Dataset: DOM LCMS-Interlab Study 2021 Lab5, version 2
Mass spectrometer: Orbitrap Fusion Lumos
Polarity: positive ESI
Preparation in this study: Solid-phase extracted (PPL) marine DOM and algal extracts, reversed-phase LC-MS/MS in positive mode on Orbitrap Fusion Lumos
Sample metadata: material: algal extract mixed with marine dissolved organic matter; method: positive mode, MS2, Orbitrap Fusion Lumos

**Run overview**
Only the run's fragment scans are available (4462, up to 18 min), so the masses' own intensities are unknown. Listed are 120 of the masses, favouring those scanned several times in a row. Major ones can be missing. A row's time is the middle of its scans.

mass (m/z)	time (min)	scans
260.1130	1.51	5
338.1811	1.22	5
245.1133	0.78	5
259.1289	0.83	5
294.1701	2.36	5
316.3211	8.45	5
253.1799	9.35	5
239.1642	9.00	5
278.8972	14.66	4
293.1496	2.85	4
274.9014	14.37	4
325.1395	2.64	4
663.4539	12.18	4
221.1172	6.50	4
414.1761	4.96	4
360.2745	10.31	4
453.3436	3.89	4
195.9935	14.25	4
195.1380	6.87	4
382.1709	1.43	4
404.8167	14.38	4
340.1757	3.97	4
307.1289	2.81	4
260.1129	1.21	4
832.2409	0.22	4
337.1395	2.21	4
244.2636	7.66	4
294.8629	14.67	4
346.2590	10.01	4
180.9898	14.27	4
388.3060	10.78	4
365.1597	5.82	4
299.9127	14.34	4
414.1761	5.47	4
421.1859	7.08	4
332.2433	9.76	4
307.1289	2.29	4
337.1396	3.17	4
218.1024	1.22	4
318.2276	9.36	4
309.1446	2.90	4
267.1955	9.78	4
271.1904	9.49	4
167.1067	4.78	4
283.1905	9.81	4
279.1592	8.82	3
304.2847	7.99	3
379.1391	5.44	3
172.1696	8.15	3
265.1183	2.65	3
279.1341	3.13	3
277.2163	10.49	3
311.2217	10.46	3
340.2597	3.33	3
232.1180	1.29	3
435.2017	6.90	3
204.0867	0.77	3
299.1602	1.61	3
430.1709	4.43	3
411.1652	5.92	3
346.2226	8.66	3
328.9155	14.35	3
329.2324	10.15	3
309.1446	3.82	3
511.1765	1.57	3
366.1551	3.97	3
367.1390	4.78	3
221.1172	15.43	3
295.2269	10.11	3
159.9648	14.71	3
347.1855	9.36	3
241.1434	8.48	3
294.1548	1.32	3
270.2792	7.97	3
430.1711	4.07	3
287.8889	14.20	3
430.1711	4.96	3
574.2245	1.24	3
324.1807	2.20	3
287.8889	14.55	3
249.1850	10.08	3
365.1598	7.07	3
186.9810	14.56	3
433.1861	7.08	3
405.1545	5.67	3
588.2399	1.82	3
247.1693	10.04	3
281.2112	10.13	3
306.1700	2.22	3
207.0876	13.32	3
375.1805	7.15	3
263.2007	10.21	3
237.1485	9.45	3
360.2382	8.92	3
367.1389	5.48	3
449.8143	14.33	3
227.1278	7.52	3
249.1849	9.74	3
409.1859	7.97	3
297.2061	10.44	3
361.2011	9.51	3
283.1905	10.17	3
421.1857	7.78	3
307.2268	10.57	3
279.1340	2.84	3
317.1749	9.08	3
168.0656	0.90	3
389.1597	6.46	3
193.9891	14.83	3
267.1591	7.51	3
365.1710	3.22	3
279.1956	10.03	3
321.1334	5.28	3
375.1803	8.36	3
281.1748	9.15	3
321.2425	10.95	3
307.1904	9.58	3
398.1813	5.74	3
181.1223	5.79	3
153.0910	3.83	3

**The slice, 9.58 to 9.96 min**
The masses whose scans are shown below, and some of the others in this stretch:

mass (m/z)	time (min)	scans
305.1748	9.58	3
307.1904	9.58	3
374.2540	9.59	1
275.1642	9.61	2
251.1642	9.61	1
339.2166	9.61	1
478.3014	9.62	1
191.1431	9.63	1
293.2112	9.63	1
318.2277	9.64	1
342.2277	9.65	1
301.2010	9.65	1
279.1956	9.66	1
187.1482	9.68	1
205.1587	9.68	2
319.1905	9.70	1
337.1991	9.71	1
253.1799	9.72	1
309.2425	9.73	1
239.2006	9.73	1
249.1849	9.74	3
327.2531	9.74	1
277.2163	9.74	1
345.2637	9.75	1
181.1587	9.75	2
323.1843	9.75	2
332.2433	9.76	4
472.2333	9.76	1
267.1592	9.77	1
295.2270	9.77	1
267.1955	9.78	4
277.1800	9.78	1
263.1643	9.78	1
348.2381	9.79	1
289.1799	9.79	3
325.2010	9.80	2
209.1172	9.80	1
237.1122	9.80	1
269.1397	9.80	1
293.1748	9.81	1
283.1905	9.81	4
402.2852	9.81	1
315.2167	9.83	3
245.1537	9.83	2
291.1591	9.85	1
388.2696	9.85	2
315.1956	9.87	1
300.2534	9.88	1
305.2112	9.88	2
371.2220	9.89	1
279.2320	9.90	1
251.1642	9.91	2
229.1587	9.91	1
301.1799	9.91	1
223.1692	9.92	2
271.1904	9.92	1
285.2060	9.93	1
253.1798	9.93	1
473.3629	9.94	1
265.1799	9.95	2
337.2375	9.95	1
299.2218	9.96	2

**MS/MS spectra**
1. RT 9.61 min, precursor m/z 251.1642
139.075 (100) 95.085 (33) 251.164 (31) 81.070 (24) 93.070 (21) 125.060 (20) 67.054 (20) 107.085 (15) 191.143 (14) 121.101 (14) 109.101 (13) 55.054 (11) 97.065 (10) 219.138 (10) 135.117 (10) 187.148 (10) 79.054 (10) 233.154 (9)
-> Assigned product ions: 139.075 C8H11O2+, 125.060 C7H9O2+, 95.085 C7H11+, 93.070 C7H9+, 81.070 C6H9+, 67.054 C5H7+. Composition C15H23O3+; not identified further.

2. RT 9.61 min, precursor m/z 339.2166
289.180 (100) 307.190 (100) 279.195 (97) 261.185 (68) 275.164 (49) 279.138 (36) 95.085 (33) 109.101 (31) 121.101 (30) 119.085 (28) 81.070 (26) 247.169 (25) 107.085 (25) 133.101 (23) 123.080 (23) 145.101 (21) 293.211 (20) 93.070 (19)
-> Fragments: 307.190 C18H27O4+, 289.180 C18H25O3+. Composition C19H31O5+; not identified further.

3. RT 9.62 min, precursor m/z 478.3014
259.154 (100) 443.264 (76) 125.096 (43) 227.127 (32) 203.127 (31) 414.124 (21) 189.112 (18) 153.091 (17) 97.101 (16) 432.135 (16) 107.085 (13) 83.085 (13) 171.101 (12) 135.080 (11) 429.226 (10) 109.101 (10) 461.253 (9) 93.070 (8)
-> Fragment formulas: 443.264 C23H39O8+, 259.154 C13H23O5+, 125.096 C8H13O+. Best ion formula, uncertain: C23H44NO9+.

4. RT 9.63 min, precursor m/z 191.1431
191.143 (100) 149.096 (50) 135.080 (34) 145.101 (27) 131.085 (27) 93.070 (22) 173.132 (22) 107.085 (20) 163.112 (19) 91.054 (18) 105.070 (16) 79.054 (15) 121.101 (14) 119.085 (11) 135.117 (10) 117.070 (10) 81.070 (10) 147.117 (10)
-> Fragments: 149.096 C10H13O+, 145.101 C11H13+, 135.080 C9H11O+. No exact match. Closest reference: Dihydrojasmonic Acid, CCCCCC1C(=O)CCC1CC(=O)O ([M+H-2H2O]+ 177.1274), shifted by +14.0157 (+CH2). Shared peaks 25, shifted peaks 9. That gives C13H19O+. Likely change: one more CH2 (methylated form or homolog). The scaffold is a hypothesis.

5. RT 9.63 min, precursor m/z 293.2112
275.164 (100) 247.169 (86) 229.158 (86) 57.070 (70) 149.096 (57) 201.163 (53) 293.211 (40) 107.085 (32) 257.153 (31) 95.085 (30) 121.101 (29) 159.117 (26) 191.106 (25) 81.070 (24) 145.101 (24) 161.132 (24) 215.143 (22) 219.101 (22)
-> Peaks explained: 247.169 C16H23O2+, 229.158 C16H21O+, 149.096 C10H13O+, 57.070 C4H9+. Composition C18H29O3+; not identified further.

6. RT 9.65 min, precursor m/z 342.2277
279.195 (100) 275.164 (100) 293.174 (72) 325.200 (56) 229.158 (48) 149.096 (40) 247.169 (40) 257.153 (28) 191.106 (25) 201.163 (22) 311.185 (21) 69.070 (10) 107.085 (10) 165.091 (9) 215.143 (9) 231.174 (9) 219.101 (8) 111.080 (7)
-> Fragments: 279.195 C17H27O3+, 275.164 C17H23O3+. Likely formula C18H28O5 ([M+NH4]+, ion C18H32NO5+).

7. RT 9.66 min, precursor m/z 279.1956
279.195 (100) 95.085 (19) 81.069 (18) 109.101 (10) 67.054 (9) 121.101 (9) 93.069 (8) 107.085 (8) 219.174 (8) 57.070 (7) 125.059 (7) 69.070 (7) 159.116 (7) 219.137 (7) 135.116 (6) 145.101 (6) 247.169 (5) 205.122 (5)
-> Peaks explained: 109.101 C8H13+, 95.085 C7H11+, 81.069 C6H9+, 67.054 C5H7+. Composition C17H27O3+; not identified further.

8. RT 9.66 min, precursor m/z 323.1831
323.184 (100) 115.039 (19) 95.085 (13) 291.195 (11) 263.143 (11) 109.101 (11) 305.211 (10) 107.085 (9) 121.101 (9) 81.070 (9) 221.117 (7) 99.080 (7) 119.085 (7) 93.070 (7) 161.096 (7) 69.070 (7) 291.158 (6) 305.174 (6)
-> Peaks explained: 115.039 C5H7O3+, 95.085 C7H11+. Likely formula C16H28O5 ([M+Na]+, ion C16H28NaO5+).

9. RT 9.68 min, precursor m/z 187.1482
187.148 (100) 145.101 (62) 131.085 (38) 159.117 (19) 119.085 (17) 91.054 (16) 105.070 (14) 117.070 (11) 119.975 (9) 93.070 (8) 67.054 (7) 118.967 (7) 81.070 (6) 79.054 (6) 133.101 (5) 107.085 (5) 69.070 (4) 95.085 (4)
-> Fragment formulas: 159.117 C12H15+, 145.101 C11H13+, 131.085 C10H11+, 119.085 C9H11+, 105.070 C8H9+, 91.054 C7H7+. Composition C14H19+; not identified further.

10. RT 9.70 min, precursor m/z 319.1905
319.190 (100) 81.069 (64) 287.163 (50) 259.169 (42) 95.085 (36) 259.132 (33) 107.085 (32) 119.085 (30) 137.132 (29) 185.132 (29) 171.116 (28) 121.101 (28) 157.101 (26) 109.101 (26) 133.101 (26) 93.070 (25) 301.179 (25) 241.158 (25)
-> Composition C19H27O4+; not identified further.

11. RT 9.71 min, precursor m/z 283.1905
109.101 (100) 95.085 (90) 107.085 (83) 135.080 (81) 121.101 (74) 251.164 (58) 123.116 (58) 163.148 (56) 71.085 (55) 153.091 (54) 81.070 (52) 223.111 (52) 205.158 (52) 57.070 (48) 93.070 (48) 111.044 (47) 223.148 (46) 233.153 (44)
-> Peaks explained: 109.101 C8H13+, 95.085 C7H11+. Composition C16H27O4+; not identified further.

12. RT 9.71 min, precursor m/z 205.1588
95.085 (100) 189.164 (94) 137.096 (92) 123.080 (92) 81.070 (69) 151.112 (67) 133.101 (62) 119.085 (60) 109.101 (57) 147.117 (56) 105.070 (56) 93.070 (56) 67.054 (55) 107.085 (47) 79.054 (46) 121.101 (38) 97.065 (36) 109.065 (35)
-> Assigned product ions: 137.096 C9H13O+, 123.080 C8H11O+, 95.085 C7H11+, 81.070 C6H9+. Composition C14H21O+; not identified further.

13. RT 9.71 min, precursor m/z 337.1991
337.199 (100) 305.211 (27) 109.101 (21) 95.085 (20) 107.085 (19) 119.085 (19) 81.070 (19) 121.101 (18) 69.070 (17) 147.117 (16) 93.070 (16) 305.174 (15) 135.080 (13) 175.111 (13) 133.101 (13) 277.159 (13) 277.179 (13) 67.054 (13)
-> Likely formula C17H30O5 ([M+Na]+, ion C17H30NaO5+). This ion alone may not settle the call.

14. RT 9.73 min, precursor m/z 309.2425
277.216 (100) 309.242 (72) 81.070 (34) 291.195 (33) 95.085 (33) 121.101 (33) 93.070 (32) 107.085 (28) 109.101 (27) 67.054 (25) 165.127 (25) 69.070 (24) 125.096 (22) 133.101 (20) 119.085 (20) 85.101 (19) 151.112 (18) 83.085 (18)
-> Fragments: 277.216 C18H29O2+, 95.085 C7H11+, 81.070 C6H9+. Likely formula C19H32O3 ([M+H]+, ion C19H33O3+).

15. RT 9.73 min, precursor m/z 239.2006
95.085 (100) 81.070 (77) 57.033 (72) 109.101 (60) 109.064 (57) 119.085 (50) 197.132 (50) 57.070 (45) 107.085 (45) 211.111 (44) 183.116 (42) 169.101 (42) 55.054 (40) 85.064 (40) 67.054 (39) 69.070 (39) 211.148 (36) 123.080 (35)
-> Fragments: 95.085 C7H11+, 81.070 C6H9+. Composition C15H27O2+; not identified further.

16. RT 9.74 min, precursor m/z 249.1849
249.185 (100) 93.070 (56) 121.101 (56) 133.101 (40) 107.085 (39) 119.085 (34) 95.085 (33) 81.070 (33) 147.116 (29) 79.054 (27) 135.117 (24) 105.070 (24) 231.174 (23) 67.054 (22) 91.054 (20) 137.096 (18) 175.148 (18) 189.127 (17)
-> Assigned product ions: 121.101 C9H13+, 93.070 C7H9+. Composition C16H25O2+; not identified further.

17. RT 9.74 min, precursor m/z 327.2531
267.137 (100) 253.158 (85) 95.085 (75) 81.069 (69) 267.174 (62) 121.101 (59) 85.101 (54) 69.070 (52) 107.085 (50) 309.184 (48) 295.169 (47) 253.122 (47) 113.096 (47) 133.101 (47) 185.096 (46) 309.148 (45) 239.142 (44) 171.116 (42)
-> Assigned product ions: 121.101 C9H13+, 95.085 C7H11+, 85.101 C6H13+, 81.069 C6H9+. Best ion formula, uncertain: C19H35O4+.

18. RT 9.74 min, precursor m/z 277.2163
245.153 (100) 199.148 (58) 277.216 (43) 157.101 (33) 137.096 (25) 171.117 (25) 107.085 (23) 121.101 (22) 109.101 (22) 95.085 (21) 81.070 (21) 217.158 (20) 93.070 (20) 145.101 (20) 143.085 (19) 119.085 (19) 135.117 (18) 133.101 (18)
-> Peaks explained: 199.148 C15H19+, 137.096 C9H13O+, 121.101 C9H13+, 107.085 C8H11+. Composition C18H29O2+; not identified further.

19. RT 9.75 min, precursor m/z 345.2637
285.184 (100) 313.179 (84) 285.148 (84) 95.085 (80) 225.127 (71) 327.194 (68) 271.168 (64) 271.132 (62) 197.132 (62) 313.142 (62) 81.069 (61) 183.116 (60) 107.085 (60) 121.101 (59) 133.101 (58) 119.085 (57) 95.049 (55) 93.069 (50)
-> Best ion formula, uncertain: C19H37O5+. This ion alone may not settle the call.

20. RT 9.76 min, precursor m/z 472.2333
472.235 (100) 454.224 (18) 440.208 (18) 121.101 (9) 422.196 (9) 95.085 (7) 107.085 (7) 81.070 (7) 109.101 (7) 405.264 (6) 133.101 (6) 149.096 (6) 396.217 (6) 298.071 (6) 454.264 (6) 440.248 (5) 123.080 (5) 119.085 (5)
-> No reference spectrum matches. No confident formula. Low-mass fragments fit 121.101 C9H13+, 109.101 C8H13+, 107.085 C8H11+, 95.085 C7H11+, 81.070 C6H9+.

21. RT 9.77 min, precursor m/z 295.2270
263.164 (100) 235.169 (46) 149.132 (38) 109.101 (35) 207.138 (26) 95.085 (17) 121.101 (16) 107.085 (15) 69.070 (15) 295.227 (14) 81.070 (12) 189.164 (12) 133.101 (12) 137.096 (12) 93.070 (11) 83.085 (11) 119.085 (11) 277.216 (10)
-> Assigned product ions: 235.169 C15H23O2+, 207.138 C13H19O2+, 149.132 C11H17+, 121.101 C9H13+, 109.101 C8H13+, 95.085 C7H11+. Composition C18H31O3+; not identified further.

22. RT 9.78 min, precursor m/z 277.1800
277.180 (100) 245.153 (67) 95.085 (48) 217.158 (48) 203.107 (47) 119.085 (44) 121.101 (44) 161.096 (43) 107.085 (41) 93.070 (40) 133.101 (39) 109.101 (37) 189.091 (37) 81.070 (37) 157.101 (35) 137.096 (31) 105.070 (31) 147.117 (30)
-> Fragment formulas: 245.153 C16H21O2+, 217.158 C15H21O+, 203.107 C13H15O2+, 121.101 C9H13+, 119.085 C9H11+, 95.085 C7H11+. Composition C17H25O3+; not identified further.

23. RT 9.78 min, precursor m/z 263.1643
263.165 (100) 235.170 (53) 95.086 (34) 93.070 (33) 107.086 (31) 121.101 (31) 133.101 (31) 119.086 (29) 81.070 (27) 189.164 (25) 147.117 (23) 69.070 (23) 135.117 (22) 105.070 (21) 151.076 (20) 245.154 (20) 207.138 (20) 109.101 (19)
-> Fragments: 235.170 C15H23O2+, 133.101 C10H13+, 121.101 C9H13+, 107.086 C8H11+, 95.086 C7H11+, 93.070 C7H9+. Composition C16H23O3+; not identified further.

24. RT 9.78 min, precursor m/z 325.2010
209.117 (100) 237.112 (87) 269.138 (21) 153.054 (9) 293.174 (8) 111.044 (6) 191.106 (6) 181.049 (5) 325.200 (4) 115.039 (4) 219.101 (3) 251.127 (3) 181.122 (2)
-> Fragment formulas: 237.112 C13H17O4+, 209.117 C12H17O3+. Best ion formula, uncertain: C18H29O5+.

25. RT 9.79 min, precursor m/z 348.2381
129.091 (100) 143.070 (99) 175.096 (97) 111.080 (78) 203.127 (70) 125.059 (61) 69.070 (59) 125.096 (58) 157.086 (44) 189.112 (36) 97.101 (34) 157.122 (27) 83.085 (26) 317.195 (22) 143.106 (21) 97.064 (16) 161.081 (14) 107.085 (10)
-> Assigned ions: 203.127 C10H19O4+, 175.096 C8H15O4+, 143.070 C7H11O3+, 129.091 C7H13O2+, 125.059 C7H9O2+, 111.080 C7H11O+. Likely formula C17H30O6 ([M+NH4]+, ion C17H34NO6+).

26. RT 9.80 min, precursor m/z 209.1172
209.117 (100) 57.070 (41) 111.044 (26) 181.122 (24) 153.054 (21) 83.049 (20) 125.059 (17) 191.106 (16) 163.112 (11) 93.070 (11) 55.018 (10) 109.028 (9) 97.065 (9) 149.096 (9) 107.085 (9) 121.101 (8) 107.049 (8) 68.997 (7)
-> Assigned product ions: 181.122 C11H17O2+, 111.044 C6H7O2+, 57.070 C4H9+. Composition C12H17O3+; not identified further.

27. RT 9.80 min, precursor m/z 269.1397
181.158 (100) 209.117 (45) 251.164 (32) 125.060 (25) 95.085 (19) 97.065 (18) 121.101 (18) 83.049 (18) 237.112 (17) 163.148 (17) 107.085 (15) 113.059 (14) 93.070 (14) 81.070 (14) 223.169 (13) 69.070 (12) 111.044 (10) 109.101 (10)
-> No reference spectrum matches. No confident formula. Neutral losses: CH4O to 237.112, C2H4O2 to 209.117. Low-mass fragments fit 125.060 C7H9O2+, 121.101 C9H13+, 97.065 C6H9O+, 95.085 C7H11+, 83.049 C5H7O+.

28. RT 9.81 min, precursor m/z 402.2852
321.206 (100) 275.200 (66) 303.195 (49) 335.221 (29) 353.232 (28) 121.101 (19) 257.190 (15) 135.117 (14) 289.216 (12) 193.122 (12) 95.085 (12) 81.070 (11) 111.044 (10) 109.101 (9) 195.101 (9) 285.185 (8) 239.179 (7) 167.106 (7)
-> Fragments: 321.206 C19H29O4+, 275.200 C18H27O2+. Likely formula C21H36O6 ([M+NH4]+, ion C21H40NO6+).

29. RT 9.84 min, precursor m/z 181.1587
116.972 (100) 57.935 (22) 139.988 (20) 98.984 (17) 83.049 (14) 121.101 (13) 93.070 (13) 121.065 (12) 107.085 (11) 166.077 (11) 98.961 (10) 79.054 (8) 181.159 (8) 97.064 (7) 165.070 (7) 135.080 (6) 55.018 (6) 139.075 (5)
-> Fragments: 121.101 C9H13+, 93.070 C7H9+, 83.049 C5H7O+. Composition C12H21O+; not identified further. Some main peaks are unassigned, so the spectrum may be mixed.

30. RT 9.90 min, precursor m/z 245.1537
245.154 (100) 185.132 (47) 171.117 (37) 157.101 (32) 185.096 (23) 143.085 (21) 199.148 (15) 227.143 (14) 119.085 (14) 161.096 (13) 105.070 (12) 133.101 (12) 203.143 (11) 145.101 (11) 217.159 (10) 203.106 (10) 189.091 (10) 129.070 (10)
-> Assigned ions: 185.132 C14H17+, 171.117 C13H15+, 157.101 C12H13+. Composition C16H21O2+; not identified further.

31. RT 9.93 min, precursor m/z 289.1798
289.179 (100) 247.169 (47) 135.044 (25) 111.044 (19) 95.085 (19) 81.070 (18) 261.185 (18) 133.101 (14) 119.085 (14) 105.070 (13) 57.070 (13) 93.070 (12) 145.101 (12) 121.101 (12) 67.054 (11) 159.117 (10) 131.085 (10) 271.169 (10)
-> Composition C18H25O3+; not identified further.

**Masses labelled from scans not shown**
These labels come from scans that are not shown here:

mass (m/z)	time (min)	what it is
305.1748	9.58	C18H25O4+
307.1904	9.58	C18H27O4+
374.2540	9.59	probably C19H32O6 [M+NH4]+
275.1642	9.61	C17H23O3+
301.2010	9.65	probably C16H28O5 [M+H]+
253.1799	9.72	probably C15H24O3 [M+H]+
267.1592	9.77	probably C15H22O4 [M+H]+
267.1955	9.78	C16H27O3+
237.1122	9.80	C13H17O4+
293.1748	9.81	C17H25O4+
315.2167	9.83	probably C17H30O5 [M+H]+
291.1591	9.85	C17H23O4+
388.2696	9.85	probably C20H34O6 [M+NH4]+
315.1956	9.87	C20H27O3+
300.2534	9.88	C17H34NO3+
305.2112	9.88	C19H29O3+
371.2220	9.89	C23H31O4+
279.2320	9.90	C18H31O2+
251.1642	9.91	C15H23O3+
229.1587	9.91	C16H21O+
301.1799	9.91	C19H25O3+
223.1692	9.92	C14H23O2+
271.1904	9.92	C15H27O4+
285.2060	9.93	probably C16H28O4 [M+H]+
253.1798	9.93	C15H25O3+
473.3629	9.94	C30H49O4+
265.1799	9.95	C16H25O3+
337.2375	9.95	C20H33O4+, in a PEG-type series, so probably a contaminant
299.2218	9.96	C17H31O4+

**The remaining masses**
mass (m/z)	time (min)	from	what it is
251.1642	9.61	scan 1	C15H23O3+
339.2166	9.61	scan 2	C19H31O5+
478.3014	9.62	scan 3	tentatively C23H44NO9+
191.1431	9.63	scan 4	C13H19O+
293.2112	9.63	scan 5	C18H29O3+, in a PEG-type series, so probably a contaminant
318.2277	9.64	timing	probably [M+NH4]+ of the molecule that gives 301.2010 (C16H28O5)
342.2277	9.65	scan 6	probably C18H28O5 [M+NH4]+
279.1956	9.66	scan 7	C17H27O3+
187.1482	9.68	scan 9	C14H19+
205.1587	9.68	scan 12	C14H21O+, in a PEG-type series, so probably a contaminant
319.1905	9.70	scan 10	C19H27O4+
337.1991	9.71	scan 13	probably C17H30O5 [M+Na]+
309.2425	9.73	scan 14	probably C19H32O3 [M+H]+
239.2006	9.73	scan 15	C15H27O2+
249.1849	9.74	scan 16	C16H25O2+, in a PEG-type series, so probably a contaminant
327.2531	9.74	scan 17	tentatively C19H35O4+
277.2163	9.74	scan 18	C18H29O2+
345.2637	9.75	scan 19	tentatively C19H37O5+
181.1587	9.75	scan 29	probably C12H21O+ (the spectrum may be mixed)
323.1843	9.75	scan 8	probably C16H28O5 [M+Na]+
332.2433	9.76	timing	probably [M+NH4]+ of the molecule that gives 337.1991 (C17H30O5)
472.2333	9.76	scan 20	not assigned
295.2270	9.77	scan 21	C18H31O3+
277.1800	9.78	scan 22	C17H25O3+
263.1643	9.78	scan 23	C16H23O3+
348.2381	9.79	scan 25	probably C17H30O6 [M+NH4]+
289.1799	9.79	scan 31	C18H25O3+
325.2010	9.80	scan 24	tentatively C18H29O5+
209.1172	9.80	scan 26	C12H17O3+
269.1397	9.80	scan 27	not assigned
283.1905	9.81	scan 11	C16H27O4+
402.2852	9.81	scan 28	probably C21H36O6 [M+NH4]+
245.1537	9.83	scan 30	C16H21O2+

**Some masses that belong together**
- At 9.65 min, 2 masses probably come from one molecule, C16H28O5: 301.2010 [M+H]+ and 318.2277 [M+NH4]+.
- At 9.71 min, 2 masses probably come from one molecule, C17H30O5: 337.1991 [M+Na]+ and 332.2433 [M+NH4]+.